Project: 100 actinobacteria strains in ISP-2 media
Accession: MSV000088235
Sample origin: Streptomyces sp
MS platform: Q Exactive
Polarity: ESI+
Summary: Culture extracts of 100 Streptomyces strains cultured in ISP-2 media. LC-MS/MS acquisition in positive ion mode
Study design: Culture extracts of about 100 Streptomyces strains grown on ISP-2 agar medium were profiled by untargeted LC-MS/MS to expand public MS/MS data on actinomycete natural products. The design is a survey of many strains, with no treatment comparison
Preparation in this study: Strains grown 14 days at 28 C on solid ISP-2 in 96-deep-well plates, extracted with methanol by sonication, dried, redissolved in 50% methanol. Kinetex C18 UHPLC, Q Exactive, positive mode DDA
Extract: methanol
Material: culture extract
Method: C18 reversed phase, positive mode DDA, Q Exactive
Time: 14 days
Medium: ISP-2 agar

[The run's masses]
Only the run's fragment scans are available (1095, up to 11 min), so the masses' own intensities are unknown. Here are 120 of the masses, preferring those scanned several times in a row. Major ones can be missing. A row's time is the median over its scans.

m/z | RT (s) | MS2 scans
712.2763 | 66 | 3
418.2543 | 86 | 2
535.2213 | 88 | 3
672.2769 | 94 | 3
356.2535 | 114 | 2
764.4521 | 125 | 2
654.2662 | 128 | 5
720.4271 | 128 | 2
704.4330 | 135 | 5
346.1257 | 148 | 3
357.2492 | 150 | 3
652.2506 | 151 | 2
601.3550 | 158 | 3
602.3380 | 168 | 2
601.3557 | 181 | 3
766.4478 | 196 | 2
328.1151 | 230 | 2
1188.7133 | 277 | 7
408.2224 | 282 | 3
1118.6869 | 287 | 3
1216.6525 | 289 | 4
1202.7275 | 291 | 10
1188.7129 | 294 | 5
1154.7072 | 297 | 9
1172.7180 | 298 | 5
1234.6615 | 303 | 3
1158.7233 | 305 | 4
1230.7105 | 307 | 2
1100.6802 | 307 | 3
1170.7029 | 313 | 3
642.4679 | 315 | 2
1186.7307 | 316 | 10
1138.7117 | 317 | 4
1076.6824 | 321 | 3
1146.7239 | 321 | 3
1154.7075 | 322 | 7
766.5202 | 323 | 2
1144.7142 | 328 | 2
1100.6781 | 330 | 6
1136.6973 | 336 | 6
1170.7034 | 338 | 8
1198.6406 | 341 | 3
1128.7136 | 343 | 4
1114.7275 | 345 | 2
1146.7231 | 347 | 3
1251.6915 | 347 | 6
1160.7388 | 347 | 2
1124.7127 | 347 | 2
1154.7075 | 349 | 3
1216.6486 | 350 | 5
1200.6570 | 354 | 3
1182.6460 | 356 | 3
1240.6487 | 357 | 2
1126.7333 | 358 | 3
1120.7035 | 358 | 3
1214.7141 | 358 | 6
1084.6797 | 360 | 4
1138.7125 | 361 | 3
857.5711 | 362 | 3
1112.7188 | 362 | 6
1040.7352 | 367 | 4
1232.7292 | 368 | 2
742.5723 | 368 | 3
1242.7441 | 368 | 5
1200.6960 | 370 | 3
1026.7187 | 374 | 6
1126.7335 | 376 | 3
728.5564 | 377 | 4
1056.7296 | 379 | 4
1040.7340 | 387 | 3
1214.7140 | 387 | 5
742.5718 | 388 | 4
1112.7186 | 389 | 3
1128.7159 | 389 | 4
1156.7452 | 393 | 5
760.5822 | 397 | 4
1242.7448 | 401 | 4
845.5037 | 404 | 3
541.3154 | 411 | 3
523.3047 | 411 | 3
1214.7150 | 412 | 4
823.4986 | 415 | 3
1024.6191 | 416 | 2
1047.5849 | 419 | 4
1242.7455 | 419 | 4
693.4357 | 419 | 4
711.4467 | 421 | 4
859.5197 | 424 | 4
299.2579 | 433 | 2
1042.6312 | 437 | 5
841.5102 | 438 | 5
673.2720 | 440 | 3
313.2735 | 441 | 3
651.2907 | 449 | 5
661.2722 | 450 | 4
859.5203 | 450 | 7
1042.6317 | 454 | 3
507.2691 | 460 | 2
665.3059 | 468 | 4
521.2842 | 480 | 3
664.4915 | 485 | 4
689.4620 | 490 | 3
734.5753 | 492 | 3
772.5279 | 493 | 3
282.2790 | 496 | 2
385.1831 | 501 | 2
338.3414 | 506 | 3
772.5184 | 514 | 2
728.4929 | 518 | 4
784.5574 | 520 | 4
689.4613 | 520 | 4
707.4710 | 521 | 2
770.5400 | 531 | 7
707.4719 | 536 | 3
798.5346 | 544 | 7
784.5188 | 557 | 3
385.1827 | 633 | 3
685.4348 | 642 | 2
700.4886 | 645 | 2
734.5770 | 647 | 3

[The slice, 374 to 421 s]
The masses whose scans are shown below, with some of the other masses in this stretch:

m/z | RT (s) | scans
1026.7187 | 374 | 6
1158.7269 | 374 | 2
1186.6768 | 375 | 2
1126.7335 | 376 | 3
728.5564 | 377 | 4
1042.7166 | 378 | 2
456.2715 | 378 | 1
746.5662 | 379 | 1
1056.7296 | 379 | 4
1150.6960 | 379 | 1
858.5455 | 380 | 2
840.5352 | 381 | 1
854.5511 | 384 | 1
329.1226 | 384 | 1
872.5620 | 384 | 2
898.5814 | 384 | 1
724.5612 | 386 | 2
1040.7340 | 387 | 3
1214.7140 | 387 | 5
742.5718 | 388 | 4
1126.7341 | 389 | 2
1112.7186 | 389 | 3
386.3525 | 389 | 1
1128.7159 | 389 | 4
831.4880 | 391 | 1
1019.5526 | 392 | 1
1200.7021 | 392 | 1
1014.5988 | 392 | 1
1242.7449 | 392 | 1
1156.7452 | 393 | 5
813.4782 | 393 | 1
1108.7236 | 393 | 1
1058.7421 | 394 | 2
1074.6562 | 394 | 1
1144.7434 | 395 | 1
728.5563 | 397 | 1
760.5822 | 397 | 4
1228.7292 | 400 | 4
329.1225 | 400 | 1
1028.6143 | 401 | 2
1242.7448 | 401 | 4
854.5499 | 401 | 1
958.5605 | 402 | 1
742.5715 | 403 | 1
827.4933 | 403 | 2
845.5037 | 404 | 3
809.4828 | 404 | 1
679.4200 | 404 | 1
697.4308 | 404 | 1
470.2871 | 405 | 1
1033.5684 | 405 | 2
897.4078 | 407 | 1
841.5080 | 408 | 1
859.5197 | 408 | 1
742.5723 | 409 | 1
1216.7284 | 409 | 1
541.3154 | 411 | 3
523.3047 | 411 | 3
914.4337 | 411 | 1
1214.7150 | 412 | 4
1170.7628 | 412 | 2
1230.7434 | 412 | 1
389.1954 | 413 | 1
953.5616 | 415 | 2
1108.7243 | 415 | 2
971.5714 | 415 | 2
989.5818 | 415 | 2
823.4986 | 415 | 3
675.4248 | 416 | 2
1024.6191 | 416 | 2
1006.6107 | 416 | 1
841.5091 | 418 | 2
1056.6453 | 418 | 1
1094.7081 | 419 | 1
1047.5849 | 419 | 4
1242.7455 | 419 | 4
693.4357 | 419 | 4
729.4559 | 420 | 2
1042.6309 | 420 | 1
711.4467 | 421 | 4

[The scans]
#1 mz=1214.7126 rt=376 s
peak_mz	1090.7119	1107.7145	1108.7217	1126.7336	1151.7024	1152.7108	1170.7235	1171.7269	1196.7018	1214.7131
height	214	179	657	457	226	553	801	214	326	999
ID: Tentatively Malonylniphimycin, CNC(=N)NCCCC=CCCCC(C)CC(C)C1OC(=O)C(C)C(O)C=CC(C)C(O)CC(O)C(C)C(O)CCC(C)C(O)CC2(O)OC(CC(OC(=O)CC(=O)O)CC(O)CC(O)CC(O)C=CC=CC1C)CC(OC(=O)CC(=O)O)C2O or a related isomer (C61H103N3O21, [M+H]+). (p = 0.52). Class: Carboxylic acids and derivatives.
Peaks:
1090.7119 = C59H100N3O15+
1126.7336 = C59H104N3O17+
1170.7235 = C60H104N3O19+
1196.7018 = C61H102N3O20+
1214.7131 = precursor
Structure candidates for C61H103N3O21 [M+H]+, most likely first:
0.18 Malonylniphimycin, CNC(=N)NCCCC=CCCCC(C)CC(C)C1OC(=O)C(C)C(O)C=CC(C)C(O)CC(O)C(C)C(O)CCC(C)C(O)CC2(O)OC(CC(OC(=O)CC(=O)O)CC(O)CC(O)CC(O)C=CC=CC1C)CC(OC(=O)CC(=O)O)C2O
0.82 none of these

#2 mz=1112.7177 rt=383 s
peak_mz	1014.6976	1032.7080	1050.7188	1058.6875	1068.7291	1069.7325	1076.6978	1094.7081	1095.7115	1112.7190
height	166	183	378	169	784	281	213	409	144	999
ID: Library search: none. No confident formula. Precursor loses H2O to 1094.7081, 2 H2O to 1076.6978, CO2 to 1068.7291, 3 H2O to 1058.6875.

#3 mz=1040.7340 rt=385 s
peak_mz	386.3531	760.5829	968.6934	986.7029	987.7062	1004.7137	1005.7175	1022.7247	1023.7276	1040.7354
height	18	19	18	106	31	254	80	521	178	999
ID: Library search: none. No confident formula. Precursor loses H2O to 1022.7247, 2 H2O to 1004.7137, 3 H2O to 986.7029.

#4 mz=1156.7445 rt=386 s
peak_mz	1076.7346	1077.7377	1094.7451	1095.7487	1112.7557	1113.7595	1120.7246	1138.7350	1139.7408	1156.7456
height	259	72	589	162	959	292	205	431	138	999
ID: C60H106N3O18+; most likely C60H105N3O18 as [M+H]+. No structure assigned. (p = 0.97). Class: Macrolides and analogues.
Peaks:
1076.7346 = C59H102N3O14+
1094.7451 = C59H104N3O15+
1112.7557 = C59H106N3O16+
1120.7246 = C60H102N3O16+
1138.7350 = C60H104N3O17+
1156.7456 = precursor
Structure candidates for C60H105N3O18 [M+H]+, most likely first:
0.19 17-O-methylniphimycin, CN=C(N)NCCCC=CCCCC(C)CC(C)C1OC(=O)C(C)C(O)C=CC(C)C(O)CC(O)C(C)C(O)CCC(C)C(O)CC2(OC)OC(CC(OC(=O)CC(=O)O)CC(O)CC(O)C(C)C(O)C=CC=CC1C)CC(O)C2O
0.16 N'-Methylniphimycin, CN=C(NC)NCCCC=CCCCC(C)CC(C)C1OC(=O)C(C)C(O)C=CC(C)C(O)CC(O)C(C)C(O)CCC(C)C(O)CC2(O)OC(CC(OC(=O)CC(=O)O)CC(O)CC(O)C(C)C(O)C=CC=CC1C)CC(O)C2O
0.65 none of these

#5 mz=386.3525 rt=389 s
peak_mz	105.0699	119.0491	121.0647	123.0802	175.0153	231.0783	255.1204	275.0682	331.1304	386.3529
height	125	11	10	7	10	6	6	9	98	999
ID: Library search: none. No confident formula. Fragments with one fitting formula: 123.0802 C8H11O+, 121.0647 C8H9O+, 105.0699 C8H9+.

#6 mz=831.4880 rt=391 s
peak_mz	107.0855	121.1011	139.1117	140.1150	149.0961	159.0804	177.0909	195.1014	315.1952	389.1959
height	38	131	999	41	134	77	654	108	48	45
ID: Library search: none. No confident formula. Fragments with one fitting formula: 149.0961 C10H13O+, 139.1117 C9H15O+, 121.1011 C9H13+.

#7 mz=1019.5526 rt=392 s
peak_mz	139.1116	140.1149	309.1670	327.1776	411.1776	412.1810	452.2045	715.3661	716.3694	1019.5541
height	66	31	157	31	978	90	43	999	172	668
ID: [M+Na]+ of C52H84O18; best candidate, uncertain: CC1C=CC=CC(=O)OC(C(C)C(O)C(C)C2(O)CC(OC3CC(O)C(O)C(C)O3)C(C)C(C)O2)C(C)C=CC=CC(=O)OC1C(C)C(O)C(C)C1(O)CC(OC2CC(O)C(O)C(C)O2)C(C)C(C)O1. (p = 0.60). Class: Organooxygen compounds.
Peaks:
139.1116 = C9H15O+
309.1670 = C15H26NaO5+
411.1776 = C22H28NaO6+
1019.5541 = precursor
Structure candidates for C52H84O18 [M+Na]+, most likely first:
0.60 CC1C=CC=CC(=O)OC(C(C)C(O)C(C)C2(O)CC(OC3CC(O)C(O)C(C)O3)C(C)C(C)O2)C(C)C=CC=CC(=O)OC1C(C)C(O)C(C)C1(O)CC(OC2CC(O)C(O)C(C)O2)C(C)C(C)O1
0.40 none of these

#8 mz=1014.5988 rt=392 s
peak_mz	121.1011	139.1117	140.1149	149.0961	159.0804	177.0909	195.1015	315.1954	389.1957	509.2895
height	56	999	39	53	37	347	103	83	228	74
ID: Appears at about the same time as scan 7, and the two masses fit one molecule, C52H84O18, as [M+Na]+ there and [M+NH4]+ here. Tentatively CC1C=CC=CC(=O)OC(C(C)C(O)C(C)C2(O)CC(OC3CC(O)C(O)C(C)O3)C(C)C(C)O2)C(C)C=CC=CC(=O)OC1C(C)C(O)C(C)C1(O)CC(OC2CC(O)C(O)C(C)O2)C(C)C(C)O1 or a related isomer (C52H84O18, [M+NH4]+). (p = 0.51).
Peaks:
121.1011 = C9H13+
139.1117 = C9H15O+
149.0961 = C10H13O+
177.0909 = C11H13O2+
195.1015 = C11H15O3+
315.1954 = C20H27O3+
389.1957 = C22H29O6+
509.2895 = C31H41O6+
Structure candidates for C52H84O18 [M+NH4]+, most likely first:
0.35 CC1C=CC=CC(=O)OC(C(C)C(O)C(C)C2(O)CC(OC3CC(O)C(O)C(C)O3)C(C)C(C)O2)C(C)C=CC=CC(=O)OC1C(C)C(O)C(C)C1(O)CC(OC2CC(O)C(O)C(C)O2)C(C)C(C)O1
0.65 none of these

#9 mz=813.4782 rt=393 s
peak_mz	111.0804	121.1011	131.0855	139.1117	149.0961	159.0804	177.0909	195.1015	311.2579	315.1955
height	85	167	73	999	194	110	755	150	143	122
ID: Best ion formula, uncertain: C46H69O12+. (p = 0.60).
Peaks:
111.0804 = C7H11O+
121.1011 = C9H13+
131.0855 = C10H11+
139.1117 = C9H15O+
149.0961 = C10H13O+
159.0804 = C11H11O+
177.0909 = C11H13O2+
195.1015 = C11H15O3+
311.2579 = C19H35O3+
315.1955 = C20H27O3+

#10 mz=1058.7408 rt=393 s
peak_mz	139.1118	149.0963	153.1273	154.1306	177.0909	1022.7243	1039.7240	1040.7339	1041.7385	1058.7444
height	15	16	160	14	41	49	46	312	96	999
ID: Best ion formula, uncertain: C56H102N3O15+. The selected precursor is its M+2 isotope peak.

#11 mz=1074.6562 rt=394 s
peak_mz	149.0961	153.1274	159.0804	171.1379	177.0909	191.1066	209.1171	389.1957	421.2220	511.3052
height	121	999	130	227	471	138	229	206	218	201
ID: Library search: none. No confident formula. Fragments with one fitting formula: 171.1379 C10H19O2+, 153.1274 C10H17O+, 149.0961 C10H13O+.

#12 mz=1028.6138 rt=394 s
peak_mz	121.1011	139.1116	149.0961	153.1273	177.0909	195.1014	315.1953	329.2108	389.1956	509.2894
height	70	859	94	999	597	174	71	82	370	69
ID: Tentatively Efomycin G, CCC1C(C)OC(O)(C(C)C(O)C(C)C2OC(=O)C=CC=CC(C)C(C(C)C(O)C(C)C3(O)CC(OC4CC(O)C(O)C(C)O4)C(C)C(C)O3)OC(=O)C=CC=CC2C)CC1OC1CC(O)C(O)C(C)O1 or a related isomer (C53H86O18, [M+NH4]+). (p = 0.52). Class: Macrolides and analogues.
Peaks:
121.1011 = C9H13+
139.1116 = C9H15O+
149.0961 = C10H13O+
153.1273 = C10H17O+
177.0909 = C11H13O2+
195.1014 = C11H15O3+
315.1953 = C20H27O3+
329.2108 = C21H29O3+
389.1956 = C22H29O6+
509.2894 = C31H41O6+
Structure candidates for C53H86O18 [M+NH4]+, most likely first:
0.26 Efomycin G, CCC1C(C)OC(O)(C(C)C(O)C(C)C2OC(=O)C=CC=CC(C)C(C(C)C(O)C(C)C3(O)CC(OC4CC(O)C(O)C(C)O4)C(C)C(C)O3)OC(=O)C=CC=CC2C)CC1OC1CC(O)C(O)C(C)O1
0.05 CCC1C(C)OC(O)(C(C)C(O)C(C)C2OC(=O)C=CC=CC(C)C(C(C)C(O)C(C)C3(O)CC(OC4CC(O)C(O)C(C)O4)C(CC)C(C)O3)OC(=O)C=CC=CC2C)CC1OC1CC(O)C(O)CO1
0.69 none of these

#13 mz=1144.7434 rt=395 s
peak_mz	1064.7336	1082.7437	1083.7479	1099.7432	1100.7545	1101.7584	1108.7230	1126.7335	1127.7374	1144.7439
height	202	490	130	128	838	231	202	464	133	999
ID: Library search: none. No confident formula. Precursor loses H2O to 1126.7335, 2 H2O to 1108.7230, CO2 to 1100.7545.

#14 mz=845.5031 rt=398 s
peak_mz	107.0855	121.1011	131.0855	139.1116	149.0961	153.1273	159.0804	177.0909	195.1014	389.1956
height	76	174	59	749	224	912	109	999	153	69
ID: Best ion formula, uncertain: C47H73O13+. (p = 0.76).
Peaks:
107.0855 = C8H11+
121.1011 = C9H13+
131.0855 = C10H11+
139.1116 = C9H15O+
149.0961 = C10H13O+
153.1273 = C10H17O+
159.0804 = C11H11O+
177.0909 = C11H13O2+
195.1014 = C11H15O3+
389.1956 = C22H29O6+

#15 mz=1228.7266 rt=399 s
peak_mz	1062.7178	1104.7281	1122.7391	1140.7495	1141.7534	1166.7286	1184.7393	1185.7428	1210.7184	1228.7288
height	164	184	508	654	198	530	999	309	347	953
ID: C62H106N3O21+; most likely C62H105N3O21 as [M+H]+. No structure assigned. (p = 0.90). Class: Carboxylic acids and derivatives.
Peaks:
1104.7281 = C60H102N3O15+
1122.7391 = C60H104N3O16+
1140.7495 = C60H106N3O17+
1166.7286 = C61H104N3O18+
1184.7393 = C61H106N3O19+
1210.7184 = C62H104N3O20+
1228.7288 = precursor
Structure candidates for C62H105N3O21 [M+H]+, most likely first:
0.16 19-O-malonylniphimycin, CNC(=N)NCCCC=CCCCC(C)CC(C)C1OC(=O)C(C)C(O)C=CC(C)C(O)CC(O)C(C)C(O)CCC(C)C(O)CC2(O)OC(CC(OC(=O)CC(=O)O)CC(O)CC(O)C(C)C(O)C=CC=CC1C)CC(OC(=O)CC(=O)O)C2O
0.09 Niphimycin D, CN=C(N)NCCCC=CCCCC(C)CC(C)C1OC(=O)C(C)C(O)C=CC(C)C(O)CC(O)C(C)C(O)CCC(C)C(O)CC2(O)OC(CC(O)CC(OC(=O)CC(=O)O)CC(O)C(C)C(O)C=CC=CC1C)CC(OC(=O)CC(=O)O)C2O
0.04 Niphimycin E, CNC(=N)NCCCC=CCCCC(C)CC(C)C1OC(=O)C(C)C(O)C=CC(C)C(O)CC(O)C(C)C(O)CCC(C)C(OC(=O)CC(=O)O)CC2(O)OC(CC(OC(=O)CC(=O)O)CC(O)CC(O)C(C)C(O)C=CC=CC1C)CC(O)C2O
0.03 CNC(=N)NCCCC=CCCCC(C)CC(C)C1OC(=O)C(C)C(O)C=CC(C)C(O)CC(O)C(C)C(O)CCC(C)C(O)CC2(O)OC(CC(OC(=O)CC(=O)O)CC(O)CC(O)C(C)C(O)C=CC=CC1C)CC(O)C2OC(=O)CC(=O)O
0.68 none of these

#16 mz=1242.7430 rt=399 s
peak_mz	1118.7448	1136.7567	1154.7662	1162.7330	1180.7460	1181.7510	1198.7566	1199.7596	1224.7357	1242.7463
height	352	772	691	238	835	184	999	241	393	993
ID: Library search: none. No confident formula. Precursor loses H2O to 1224.7357, CO2 to 1198.7566.

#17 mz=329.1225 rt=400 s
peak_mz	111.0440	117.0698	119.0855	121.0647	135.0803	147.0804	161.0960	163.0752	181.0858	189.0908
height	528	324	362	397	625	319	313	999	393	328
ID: C15H21O8+; most likely C15H20O8 as [M+H]+. No structure assigned. (p = 0.89).
Peaks:
111.0440 = C6H7O2+
117.0698 = C9H9+
119.0855 = C9H11+
121.0647 = C8H9O+
135.0803 = C9H11O+
147.0804 = C10H11O+
161.0960 = C11H13O+
163.0752 = C10H11O2+
181.0858 = C10H13O3+
189.0908 = C12H13O2+

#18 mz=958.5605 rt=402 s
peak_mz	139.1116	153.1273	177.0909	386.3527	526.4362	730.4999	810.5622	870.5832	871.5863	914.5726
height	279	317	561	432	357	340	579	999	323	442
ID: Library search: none. No confident formula. Precursor loses CO2 to 914.5726. Fragments with one fitting formula: 153.1273 C10H17O+, 139.1116 C9H15O+.

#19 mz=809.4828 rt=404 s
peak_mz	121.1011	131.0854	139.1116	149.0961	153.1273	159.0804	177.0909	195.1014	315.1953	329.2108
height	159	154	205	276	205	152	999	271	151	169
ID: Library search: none. No confident formula. Fragments with one fitting formula: 153.1273 C10H17O+, 149.0961 C10H13O+, 139.1116 C9H15O+, 131.0854 C10H11+, 121.1011 C9H13+.

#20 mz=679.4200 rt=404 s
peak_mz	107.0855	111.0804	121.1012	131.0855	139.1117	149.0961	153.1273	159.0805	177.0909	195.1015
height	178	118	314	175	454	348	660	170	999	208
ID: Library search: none. Candidate ion formulas, none certain: C41H59O8+ 0.76. If right, neutral C41H58O8, [M+H]+. Under C41H59O8+: assigned product ions: 195.1015 C11H15O3+, 177.0909 C11H13O2+, 159.0805 C11H11O+, 153.1273 C10H17O+, 149.0961 C10H13O+, 139.1117 C9H15O+, 131.0855 C10H11+, 121.1012 C9H13+, 111.0804 C7H11O+, 107.0855 C8H11+.

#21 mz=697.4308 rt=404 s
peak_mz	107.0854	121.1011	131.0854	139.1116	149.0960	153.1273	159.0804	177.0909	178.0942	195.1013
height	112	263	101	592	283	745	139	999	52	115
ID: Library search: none. Candidate ion formulas, none certain: C41H61O9+ 0.70. If right, neutral C41H60O9, [M+H]+. Under C41H61O9+: fragments: 195.1013 C11H15O3+, 177.0909 C11H13O2+, 159.0804 C11H11O+, 153.1273 C10H17O+, 149.0960 C10H13O+, 139.1116 C9H15O+, 131.0854 C10H11+, 121.1011 C9H13+, 107.0854 C8H11+.

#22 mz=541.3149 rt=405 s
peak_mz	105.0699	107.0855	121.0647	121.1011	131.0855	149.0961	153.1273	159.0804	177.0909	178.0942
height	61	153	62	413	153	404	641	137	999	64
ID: Best ion formula, uncertain: C32H45O7+. (p = 0.86).
Peaks:
105.0699 = C8H9+
107.0855 = C8H11+
121.0647 = C8H9O+
121.1011 = C9H13+
131.0855 = C10H11+
149.0961 = C10H13O+
153.1273 = C10H17O+
159.0804 = C11H11O+
177.0909 = C11H13O2+

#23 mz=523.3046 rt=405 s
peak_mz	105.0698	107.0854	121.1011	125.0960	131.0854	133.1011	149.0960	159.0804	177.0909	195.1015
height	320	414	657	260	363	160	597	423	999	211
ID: Best ion formula, uncertain: C32H43O6+. (p = 0.65).
Peaks:
105.0698 = C8H9+
107.0854 = C8H11+
121.1011 = C9H13+
125.0960 = C8H13O+
131.0854 = C10H11+
133.1011 = C10H13+
149.0960 = C10H13O+
159.0804 = C11H11O+
177.0909 = C11H13O2+
195.1015 = C11H15O3+

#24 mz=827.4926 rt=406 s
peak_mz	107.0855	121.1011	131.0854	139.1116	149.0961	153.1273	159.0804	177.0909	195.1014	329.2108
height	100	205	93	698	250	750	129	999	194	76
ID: Best ion formula, uncertain: C47H71O12+. Another ion of the same compound would help confirm this. (p = 0.71).
Peaks:
107.0855 = C8H11+
121.1011 = C9H13+
131.0854 = C10H11+
139.1116 = C9H15O+
149.0961 = C10H13O+
153.1273 = C10H17O+
159.0804 = C11H11O+
177.0909 = C11H13O2+
195.1014 = C11H15O3+
329.2108 = C21H29O3+

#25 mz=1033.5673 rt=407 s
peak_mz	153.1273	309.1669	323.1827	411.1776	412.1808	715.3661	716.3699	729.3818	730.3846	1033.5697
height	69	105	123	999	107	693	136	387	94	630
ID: This mass peaks at the same time as that of scan 12, and together they fit one molecule, C53H86O18, as [M+NH4]+ there and [M+Na]+ here. Tentatively Efomycin G, CCC1C(C)OC(O)(C(C)C(O)C(C)C2OC(=O)C=CC=CC(C)C(C(C)C(O)C(C)C3(O)CC(OC4CC(O)C(O)C(C)O4)C(C)C(C)O3)OC(=O)C=CC=CC2C)CC1OC1CC(O)C(O)C(C)O1 or a related isomer (C53H86O18, [M+Na]+). (p = 0.52). Class: Macrolides and analogues.
Peaks:
153.1273 = C10H17O+
309.1669 = C15H26NaO5+
323.1827 = C16H28NaO5+
411.1776 = C22H28NaO6+
1033.5697 = precursor
Structure candidates for C53H86O18 [M+Na]+, most likely first:
0.18 Efomycin G, CCC1C(C)OC(O)(C(C)C(O)C(C)C2OC(=O)C=CC=CC(C)C(C(C)C(O)C(C)C3(O)CC(OC4CC(O)C(O)C(C)O4)C(C)C(C)O3)OC(=O)C=CC=CC2C)CC1OC1CC(O)C(O)C(C)O1
0.06 CCC1C(C)OC(O)(C(C)C(O)C(C)C2OC(=O)C=CC=CC(C)C(C(C)C(O)C(C)C3(O)CC(OC4CC(O)C(O)C(C)O4)C(CC)C(C)O3)OC(=O)C=CC=CC2C)CC1OC1CC(O)C(O)CO1
0.76 none of these

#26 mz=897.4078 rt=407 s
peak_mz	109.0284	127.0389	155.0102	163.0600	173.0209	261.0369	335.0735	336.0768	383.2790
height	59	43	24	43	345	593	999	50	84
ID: Best ion formula, uncertain: C37H70O22P+. (p = 0.61).
Peaks:
109.0284 = C6H5O2+
127.0389 = C6H7O3+
163.0600 = C6H11O5+
173.0209 = C3H10O6P+
261.0369 = C6H14O9P+
335.0735 = C9H20O11P+
383.2790 = C22H39O5+
Structure candidates for C37H69O22P [M+H]+, most likely first:
0.37 LPIM2(16:0/0:0), CCCCCCCCCCCCCCCC(=O)OCC(O)COP(=O)(O)OC1C(OC2OC(CO)C(O)C(O)C2O)C(O)C(O)C(O)C1OC1OC(CO)C(O)C(O)C1O
0.63 none of these

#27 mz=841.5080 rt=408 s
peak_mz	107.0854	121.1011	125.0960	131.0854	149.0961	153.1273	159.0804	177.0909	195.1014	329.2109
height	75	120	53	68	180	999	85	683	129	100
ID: Best ion formula, uncertain: C48H73O12+. (p = 0.61).
Peaks:
107.0854 = C8H11+
121.1011 = C9H13+
125.0960 = C8H13O+
131.0854 = C10H11+
149.0961 = C10H13O+
153.1273 = C10H17O+
159.0804 = C11H11O+
177.0909 = C11H13O2+
195.1014 = C11H15O3+
329.2109 = C21H29O3+
Structure candidates for C48H76O14 [M+H-2H2O]+, most likely first:
0.32 CCC(C=CC(=O)C(C)C(O)C(C)C1OC(=O)C=CC=CC(C)C(C(C)C(O)C(C)C2(O)CC(OC3CC(O)C(O)C(C)O3)C(CC)C(C)O2)OC(=O)C=CC=CC1C)C(C)O
0.68 none of these

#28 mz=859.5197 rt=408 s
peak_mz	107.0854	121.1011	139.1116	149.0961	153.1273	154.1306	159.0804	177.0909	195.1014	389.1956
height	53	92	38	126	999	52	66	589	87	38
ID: Tentatively CCC(C=CC(=O)C(C)C(O)C(C)C1OC(=O)C=CC=CC(C)C(C(C)C(O)C(C)C2(O)CC(OC3CC(O)C(O)C(C)O3)C(CC)C(C)O2)OC(=O)C=CC=CC1C)C(C)O or a related isomer (C48H76O14, [M+H-H2O]+). (p = 0.52).
Peaks:
107.0854 = C8H11+
121.1011 = C9H13+
149.0961 = C10H13O+
153.1273 = C10H17O+
159.0804 = C11H11O+
177.0909 = C11H13O2+
195.1014 = C11H15O3+
Structure candidates, most likely first:
0.30 CCC(C=CC(=O)C(C)C(O)C(C)C1OC(=O)C=CC=CC(C)C(C(C)C(O)C(C)C2(O)CC(OC3CC(O)C(O)C(C)O3)C(CC)C(C)O2)OC(=O)C=CC=CC1C)C(C)O as [M+H-H2O]+
0.20 CCC1C(O)CC(O)(C(C)C(O)C(C)C2OC(=O)C=CC=CC(C)C(C(C)C(O)C(C)C3(O)CC(OC4CC(O)C(O)C(C)O4)C(CC)C(C)O3)OC(=O)C=CC=CC2C)OC1C as [M+H-2H2O]+
0.05 CCC1C(C)OC(O)(C(C)C(O)C(C)C2OC(=O)C=CC=CC(C)C(C(C)C(O)C(C)C3(O)CC(OC)C(C)C(C)O3)OC(=O)C=CC=CC2C)CC1OC1CC(O)C(O)C(C)O1 as [M+H-2H2O]+
0.45 none of these

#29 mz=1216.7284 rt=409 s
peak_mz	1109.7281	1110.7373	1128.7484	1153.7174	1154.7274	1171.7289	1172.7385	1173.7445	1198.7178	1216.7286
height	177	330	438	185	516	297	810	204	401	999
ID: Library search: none. No confident formula. Precursor loses H2O to 1198.7178, CO2 to 1172.7385.

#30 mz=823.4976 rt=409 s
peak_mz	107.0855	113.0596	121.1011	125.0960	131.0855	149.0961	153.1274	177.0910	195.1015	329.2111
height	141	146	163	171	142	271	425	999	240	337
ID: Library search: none. No confident formula. Fragments with one fitting formula: 153.1274 C10H17O+, 149.0961 C10H13O+, 131.0855 C10H11+, 125.0960 C8H13O+, 121.1011 C9H13+, 113.0596 C6H9O2+, 107.0855 C8H11+.

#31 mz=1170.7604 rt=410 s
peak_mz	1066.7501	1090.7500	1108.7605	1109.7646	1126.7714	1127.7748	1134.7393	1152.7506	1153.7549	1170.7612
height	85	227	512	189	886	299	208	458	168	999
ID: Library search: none. No confident formula. Precursor loses H2O to 1152.7506, 2 H2O to 1134.7393, CO2 to 1126.7714.

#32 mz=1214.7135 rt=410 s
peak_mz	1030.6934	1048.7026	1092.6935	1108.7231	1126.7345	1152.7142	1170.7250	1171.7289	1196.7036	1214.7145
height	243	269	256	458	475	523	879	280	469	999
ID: Tentatively Malonylniphimycin, CNC(=N)NCCCC=CCCCC(C)CC(C)C1OC(=O)C(C)C(O)C=CC(C)C(O)CC(O)C(C)C(O)CCC(C)C(O)CC2(O)OC(CC(OC(=O)CC(=O)O)CC(O)CC(O)CC(O)C=CC=CC1C)CC(OC(=O)CC(=O)O)C2O or a related isomer (C61H103N3O21, [M+H]+). (p = 0.52). Class: Carboxylic acids and derivatives.
Peaks:
1030.6934 = C57H96N3O13+
1092.6935 = C58H98N3O16+
1108.7231 = C59H102N3O16+
1126.7345 = C59H104N3O17+
1152.7142 = C60H102N3O18+
1170.7250 = C60H104N3O19+
1196.7036 = C61H102N3O20+
1214.7145 = precursor
Structure candidates for C61H103N3O21 [M+H]+, most likely first:
0.18 Malonylniphimycin, CNC(=N)NCCCC=CCCCC(C)CC(C)C1OC(=O)C(C)C(O)C=CC(C)C(O)CC(O)C(C)C(O)CCC(C)C(O)CC2(O)OC(CC(OC(=O)CC(=O)O)CC(O)CC(O)CC(O)C=CC=CC1C)CC(OC(=O)CC(=O)O)C2O
0.82 none of these

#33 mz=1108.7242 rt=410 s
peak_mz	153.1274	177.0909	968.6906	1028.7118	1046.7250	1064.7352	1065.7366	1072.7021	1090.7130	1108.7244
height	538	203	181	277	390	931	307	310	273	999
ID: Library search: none. No confident formula. Precursor loses H2O to 1090.7130, 2 H2O to 1072.7021, CO2 to 1064.7352. Fragments with one fitting formula: 153.1274 C10H17O+.

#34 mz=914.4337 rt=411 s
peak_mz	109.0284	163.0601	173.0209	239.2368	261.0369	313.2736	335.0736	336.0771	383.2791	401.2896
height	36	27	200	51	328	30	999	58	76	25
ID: Best ion formula, uncertain: C37H73NO22P+. (p = 0.58).
Peaks:
173.0209 = C3H10O6P+
239.2368 = C16H31O+
261.0369 = C6H14O9P+
335.0736 = C9H20O11P+
383.2791 = C22H39O5+
Structure candidates for C37H69O22P [M+NH4]+, most likely first:
0.19 LPIM2(16:0/0:0), CCCCCCCCCCCCCCCC(=O)OCC(O)COP(=O)(O)OC1C(OC2OC(CO)C(O)C(O)C2O)C(O)C(O)C(O)C1OC1OC(CO)C(O)C(O)C1O
0.81 none of these

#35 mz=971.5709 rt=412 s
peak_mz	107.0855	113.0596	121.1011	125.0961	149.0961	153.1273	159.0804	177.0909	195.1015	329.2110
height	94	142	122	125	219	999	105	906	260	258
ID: Tentatively CCC1C(C)OC(C(C)C(O)C(C)C2OC(=O)C=CC=CC(C)C(C(C)C(O)C(C)C3(O)CC(OC4CC(O)C(O)C(C)O4)C(CC)C(C)O3)OC(=O)C=CC=CC2C)=CC1OC1CC(O)C(O)C(C)O1 or a related isomer (C54H86O17, [M+H-2H2O]+). (p = 0.50).
Peaks:
107.0855 = C8H11+
113.0596 = C6H9O2+
121.1011 = C9H13+
125.0961 = C8H13O+
149.0961 = C10H13O+
153.1273 = C10H17O+
159.0804 = C11H11O+
177.0909 = C11H13O2+
195.1015 = C11H15O3+
329.2110 = C21H29O3+

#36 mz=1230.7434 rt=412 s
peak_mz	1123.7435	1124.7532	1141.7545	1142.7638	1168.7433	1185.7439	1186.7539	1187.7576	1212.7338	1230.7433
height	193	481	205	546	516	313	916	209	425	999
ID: Best ion formula, uncertain: C62H106N3O21+. The selected precursor is its M+2 isotope peak.

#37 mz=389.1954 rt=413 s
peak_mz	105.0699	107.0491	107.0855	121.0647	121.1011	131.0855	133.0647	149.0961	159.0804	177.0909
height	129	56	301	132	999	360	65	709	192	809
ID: The ion is C22H29O6+. (p = 0.99).
Peaks:
105.0699 = C8H9+
107.0491 = C7H7O+
107.0855 = C8H11+
121.0647 = C8H9O+
121.1011 = C9H13+
131.0855 = C10H11+
133.0647 = C9H9O+
149.0961 = C10H13O+
159.0804 = C11H11O+
177.0909 = C11H13O2+

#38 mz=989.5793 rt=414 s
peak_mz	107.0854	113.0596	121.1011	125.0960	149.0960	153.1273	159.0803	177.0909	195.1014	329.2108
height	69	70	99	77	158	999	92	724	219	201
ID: Elutes with scan 35, and the two masses fit one molecule, C54H86O17, as [M+H-2H2O]+ there and [M+H-H2O]+ here. That would make the ion C54H85O16+.
Peaks:
107.0854 = C8H11+
113.0596 = C6H9O2+
121.1011 = C9H13+
125.0960 = C8H13O+
149.0960 = C10H13O+
153.1273 = C10H17O+
159.0803 = C11H11O+
177.0909 = C11H13O2+
195.1014 = C11H15O3+
329.2108 = C21H29O3+
Structure candidates for C54H88O18 [M+H-2H2O]+, most likely first:
0.10 Elaiophylin, CCC1C(C)OC(O)(C(C)C(O)C(C)C2OC(=O)C=CC=CC(C)C(C(C)C(O)C(C)C3(O)CC(OC4CC(O)C(O)C(C)O4)C(CC)C(C)O3)OC(=O)C=CC=CC2C)CC1OC1CC(O)C(O)C(C)O1
0.90 none of these

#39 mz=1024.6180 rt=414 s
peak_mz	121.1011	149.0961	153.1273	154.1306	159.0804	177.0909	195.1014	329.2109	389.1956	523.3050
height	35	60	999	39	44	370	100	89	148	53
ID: Appears at about the same time as scan 35, and together they fit one molecule, C54H86O17, as [M+H-2H2O]+ there and [M+NH4]+ here. Tentatively CCC1C(C)OC(C(C)C(O)C(C)C2OC(=O)C=CC=CC(C)C(C(C)C(O)C(C)C3(O)CC(OC4CC(O)C(O)C(C)O4)C(CC)C(C)O3)OC(=O)C=CC=CC2C)=CC1OC1CC(O)C(O)C(C)O1 or a related isomer (C54H86O17, [M+NH4]+). (p = 0.52). Class: Macrolides and analogues.
Peaks:
149.0961 = C10H13O+
153.1273 = C10H17O+
159.0804 = C11H11O+
177.0909 = C11H13O2+
195.1014 = C11H15O3+
329.2109 = C21H29O3+
389.1956 = C22H29O6+
Structure candidates for C54H86O17 [M+NH4]+, most likely first:
0.36 CCC1C(C)OC(C(C)C(O)C(C)C2OC(=O)C=CC=CC(C)C(C(C)C(O)C(C)C3(O)CC(OC4CC(O)C(O)C(C)O4)C(CC)C(C)O3)OC(=O)C=CC=CC2C)=CC1OC1CC(O)C(O)C(C)O1
0.03 CCC1C(C)OC(O)(C(C)C(O)C(C)C2OC(=O)C=CC=CC(C)C(C(C)C(O)C(C)C(=O)OC3OC(C)C(CC)C3C3CC(O)C(O)C(C)O3)OC(=O)C=CC=CC2C)CC1C1CC(O)C(O)C(C)O1
0.61 none of these

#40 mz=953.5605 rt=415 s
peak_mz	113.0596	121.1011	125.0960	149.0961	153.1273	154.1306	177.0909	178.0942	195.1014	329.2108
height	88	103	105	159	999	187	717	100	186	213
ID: Best ion formula, uncertain: C54H81O14+. (p = 0.77).
Peaks:
113.0596 = C6H9O2+
121.1011 = C9H13+
125.0960 = C8H13O+
149.0961 = C10H13O+
153.1273 = C10H17O+
177.0909 = C11H13O2+
195.1014 = C11H15O3+
329.2108 = C21H29O3+

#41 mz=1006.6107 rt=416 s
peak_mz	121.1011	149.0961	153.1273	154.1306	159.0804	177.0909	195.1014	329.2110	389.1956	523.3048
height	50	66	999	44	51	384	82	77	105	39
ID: Best ion formula, uncertain: C54H88NO16+. Another ion of the same compound would help confirm this. (p = 0.87).
Peaks:
121.1011 = C9H13+
149.0961 = C10H13O+
153.1273 = C10H17O+
159.0804 = C11H11O+
177.0909 = C11H13O2+
195.1014 = C11H15O3+
329.2110 = C21H29O3+
389.1956 = C22H29O6+

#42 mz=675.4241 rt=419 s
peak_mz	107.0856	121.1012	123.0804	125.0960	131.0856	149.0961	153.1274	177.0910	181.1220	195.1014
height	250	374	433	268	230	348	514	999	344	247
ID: The ion is C42H59O7+. Another ion of the same compound would help confirm this. (p = 0.90).
Peaks:
107.0856 = C8H11+
121.1012 = C9H13+
123.0804 = C8H11O+
125.0960 = C8H13O+
131.0856 = C10H11+
149.0961 = C10H13O+
153.1274 = C10H17O+
177.0910 = C11H13O2+
181.1220 = C11H17O2+
195.1014 = C11H15O3+

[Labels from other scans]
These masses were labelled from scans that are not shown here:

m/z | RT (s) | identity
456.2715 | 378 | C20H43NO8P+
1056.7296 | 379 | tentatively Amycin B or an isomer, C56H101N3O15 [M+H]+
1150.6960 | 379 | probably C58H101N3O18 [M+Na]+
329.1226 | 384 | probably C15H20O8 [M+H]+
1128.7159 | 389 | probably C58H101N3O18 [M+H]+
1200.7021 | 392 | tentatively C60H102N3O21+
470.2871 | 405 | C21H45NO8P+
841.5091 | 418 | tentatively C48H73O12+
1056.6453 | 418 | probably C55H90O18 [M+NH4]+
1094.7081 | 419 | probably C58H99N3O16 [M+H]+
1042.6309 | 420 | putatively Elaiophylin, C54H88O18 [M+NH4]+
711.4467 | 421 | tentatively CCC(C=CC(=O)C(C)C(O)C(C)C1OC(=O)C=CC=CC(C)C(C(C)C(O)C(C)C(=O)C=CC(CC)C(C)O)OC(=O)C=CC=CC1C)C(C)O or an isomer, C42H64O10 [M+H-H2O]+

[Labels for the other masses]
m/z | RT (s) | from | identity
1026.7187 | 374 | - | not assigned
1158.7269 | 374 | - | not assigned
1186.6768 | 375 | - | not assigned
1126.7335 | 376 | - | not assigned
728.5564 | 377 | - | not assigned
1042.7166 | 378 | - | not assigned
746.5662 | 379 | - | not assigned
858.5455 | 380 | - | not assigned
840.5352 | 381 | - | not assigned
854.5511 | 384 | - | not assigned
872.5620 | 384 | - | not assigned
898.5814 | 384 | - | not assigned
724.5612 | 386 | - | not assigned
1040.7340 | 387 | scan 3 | not assigned
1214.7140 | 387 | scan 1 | tentatively Malonylniphimycin or an isomer, C61H103N3O21 [M+H]+
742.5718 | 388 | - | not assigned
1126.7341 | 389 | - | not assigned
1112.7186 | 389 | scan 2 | not assigned
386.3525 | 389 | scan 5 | not assigned
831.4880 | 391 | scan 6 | not assigned
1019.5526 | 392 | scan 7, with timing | probably [M+Na]+ of the molecule that gives 1014.5988 (C52H84O18)
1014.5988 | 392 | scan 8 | tentatively CC1C=CC=CC(=O)OC(C(C)C(O)C(C)C2(O)CC(OC3CC(O)C(O)C(C)O3)C(C)C(C)O2)C(C)C=CC=CC(=O)OC1C(C)C(O)C(C)C1(O)CC(OC2CC(O)C(O)C(C)O2)C(C)C(C)O1 or an isomer, C52H84O18 [M+NH4]+
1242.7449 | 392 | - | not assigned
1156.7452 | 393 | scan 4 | probably C60H105N3O18 [M+H]+
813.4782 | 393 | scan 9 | tentatively C46H69O12+
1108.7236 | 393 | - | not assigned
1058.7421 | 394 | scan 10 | perhaps an isotope peak of C56H102N3O15+
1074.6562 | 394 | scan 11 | not assigned
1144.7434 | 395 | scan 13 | not assigned
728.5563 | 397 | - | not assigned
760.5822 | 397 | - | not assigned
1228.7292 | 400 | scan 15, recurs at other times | probably C62H105N3O21 [M+H]+ (perhaps background, or a peak's tail)
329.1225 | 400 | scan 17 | probably C15H20O8 [M+H]+
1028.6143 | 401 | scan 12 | tentatively Efomycin G or an isomer, C53H86O18 [M+NH4]+
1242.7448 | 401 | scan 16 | not assigned
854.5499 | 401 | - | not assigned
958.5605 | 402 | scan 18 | not assigned
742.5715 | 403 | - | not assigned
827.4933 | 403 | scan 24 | tentatively C47H71O12+
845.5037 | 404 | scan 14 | tentatively C47H73O13+
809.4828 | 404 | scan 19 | not assigned
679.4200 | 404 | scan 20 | not assigned
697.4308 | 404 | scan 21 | not assigned
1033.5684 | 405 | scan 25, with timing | probably [M+Na]+ of the molecule that gives 1028.6143 (tentatively Efomycin G or an isomer)
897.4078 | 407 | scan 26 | tentatively C37H70O22P+
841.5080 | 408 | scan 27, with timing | probably [M+H-2H2O]+ of the molecule that gives 859.5197 (C48H76O14)
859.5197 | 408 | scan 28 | tentatively CCC(C=CC(=O)C(C)C(O)C(C)C1OC(=O)C=CC=CC(C)C(C(C)C(O)C(C)C2(O)CC(OC3CC(O)C(O)C(C)O3)C(CC)C(C)O2)OC(=O)C=CC=CC1C)C(C)O or an isomer, C48H76O14 [M+H-H2O]+
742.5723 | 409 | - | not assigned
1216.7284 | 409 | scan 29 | not assigned
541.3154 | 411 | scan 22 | tentatively C32H45O7+
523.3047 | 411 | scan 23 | tentatively C32H43O6+
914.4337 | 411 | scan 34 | tentatively C37H73NO22P+
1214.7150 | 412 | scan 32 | tentatively Malonylniphimycin or an isomer, C61H103N3O21 [M+H]+
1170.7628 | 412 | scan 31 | not assigned
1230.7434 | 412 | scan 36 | perhaps an isotope peak of C62H106N3O21+
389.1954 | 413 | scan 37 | C22H29O6+
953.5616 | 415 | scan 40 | tentatively C54H81O14+
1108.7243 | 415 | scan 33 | not assigned
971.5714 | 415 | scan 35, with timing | probably [M+H-2H2O]+ of the molecule that gives 1024.6191 (C54H86O17)
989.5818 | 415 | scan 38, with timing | probably [M+H-2H2O]+ of the molecule that gives 1042.6309 (putatively Elaiophylin)
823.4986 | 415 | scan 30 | not assigned
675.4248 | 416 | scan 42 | probably C42H59O7+
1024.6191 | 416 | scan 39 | tentatively CCC1C(C)OC(C(C)C(O)C(C)C2OC(=O)C=CC=CC(C)C(C(C)C(O)C(C)C3(O)CC(OC4CC(O)C(O)C(C)O4)C(CC)C(C)O3)OC(=O)C=CC=CC2C)=CC1OC1CC(O)C(O)C(C)O1 or an isomer, C54H86O17 [M+NH4]+
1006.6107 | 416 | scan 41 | tentatively C54H88NO16+
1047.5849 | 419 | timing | probably [M+Na]+ of the molecule that gives 1042.6309 (putatively Elaiophylin)
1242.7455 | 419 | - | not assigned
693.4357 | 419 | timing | probably [M+H-2H2O]+ of the molecule that gives 711.4467 (C42H64O10)
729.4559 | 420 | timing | probably [M+H]+ of the molecule that gives 711.4467 (C42H64O10)

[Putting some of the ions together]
- At 392 s, 2 masses probably come from one molecule, tentatively CC1C=CC=CC(=O)OC(C(C)C(O)C(C)C2(O)CC(OC3CC(O)C(O)C(C)O3)C(C)C(C)O2)C(C)C=CC=CC(=O)OC1C(C)C(O)C(C)C1(O)CC(OC2CC(O)C(O)C(C)O2)C(C)C(C)O1 or an isomer (C52H84O18): 1014.5988 [M+NH4]+ and 1019.5526 [M+Na]+.
- At 401 s, 2 masses probably come from one molecule, tentatively Efomycin G or an isomer (C53H86O18): 1028.6143 [M+NH4]+ and 1033.5684 [M+Na]+.
- At 408 s, 2 masses probably come from one molecule, tentatively CCC(C=CC(=O)C(C)C(O)C(C)C1OC(=O)C=CC=CC(C)C(C(C)C(O)C(C)C2(O)CC(OC3CC(O)C(O)C(C)O3)C(CC)C(C)O2)OC(=O)C=CC=CC1C)C(C)O or an isomer (C48H76O14): 859.5197 [M+H-H2O]+ and 841.5080 [M+H-2H2O]+.
- At 416 s, 2 masses probably come from one molecule, tentatively CCC1C(C)OC(C(C)C(O)C(C)C2OC(=O)C=CC=CC(C)C(C(C)C(O)C(C)C3(O)CC(OC4CC(O)C(O)C(C)O4)C(CC)C(C)O3)OC(=O)C=CC=CC2C)=CC1OC1CC(O)C(O)C(C)O1 or an isomer (C54H86O17): 1024.6191 [M+NH4]+ and 971.5714 [M+H-2H2O]+.
- At 420 s, 3 masses probably come from one molecule, putatively Elaiophylin (C54H88O18): 1042.6309 [M+NH4]+, 1047.5849 [M+Na]+ and 989.5818 [M+H-2H2O]+.
- At 421 s, 3 masses probably come from one molecule, tentatively CCC(C=CC(=O)C(C)C(O)C(C)C1OC(=O)C=CC=CC(C)C(C(C)C(O)C(C)C(=O)C=CC(CC)C(C)O)OC(=O)C=CC=CC1C)C(C)O or an isomer (C42H64O10): 711.4467 [M+H-H2O]+, 729.4559 [M+H]+ and 693.4357 [M+H-2H2O]+.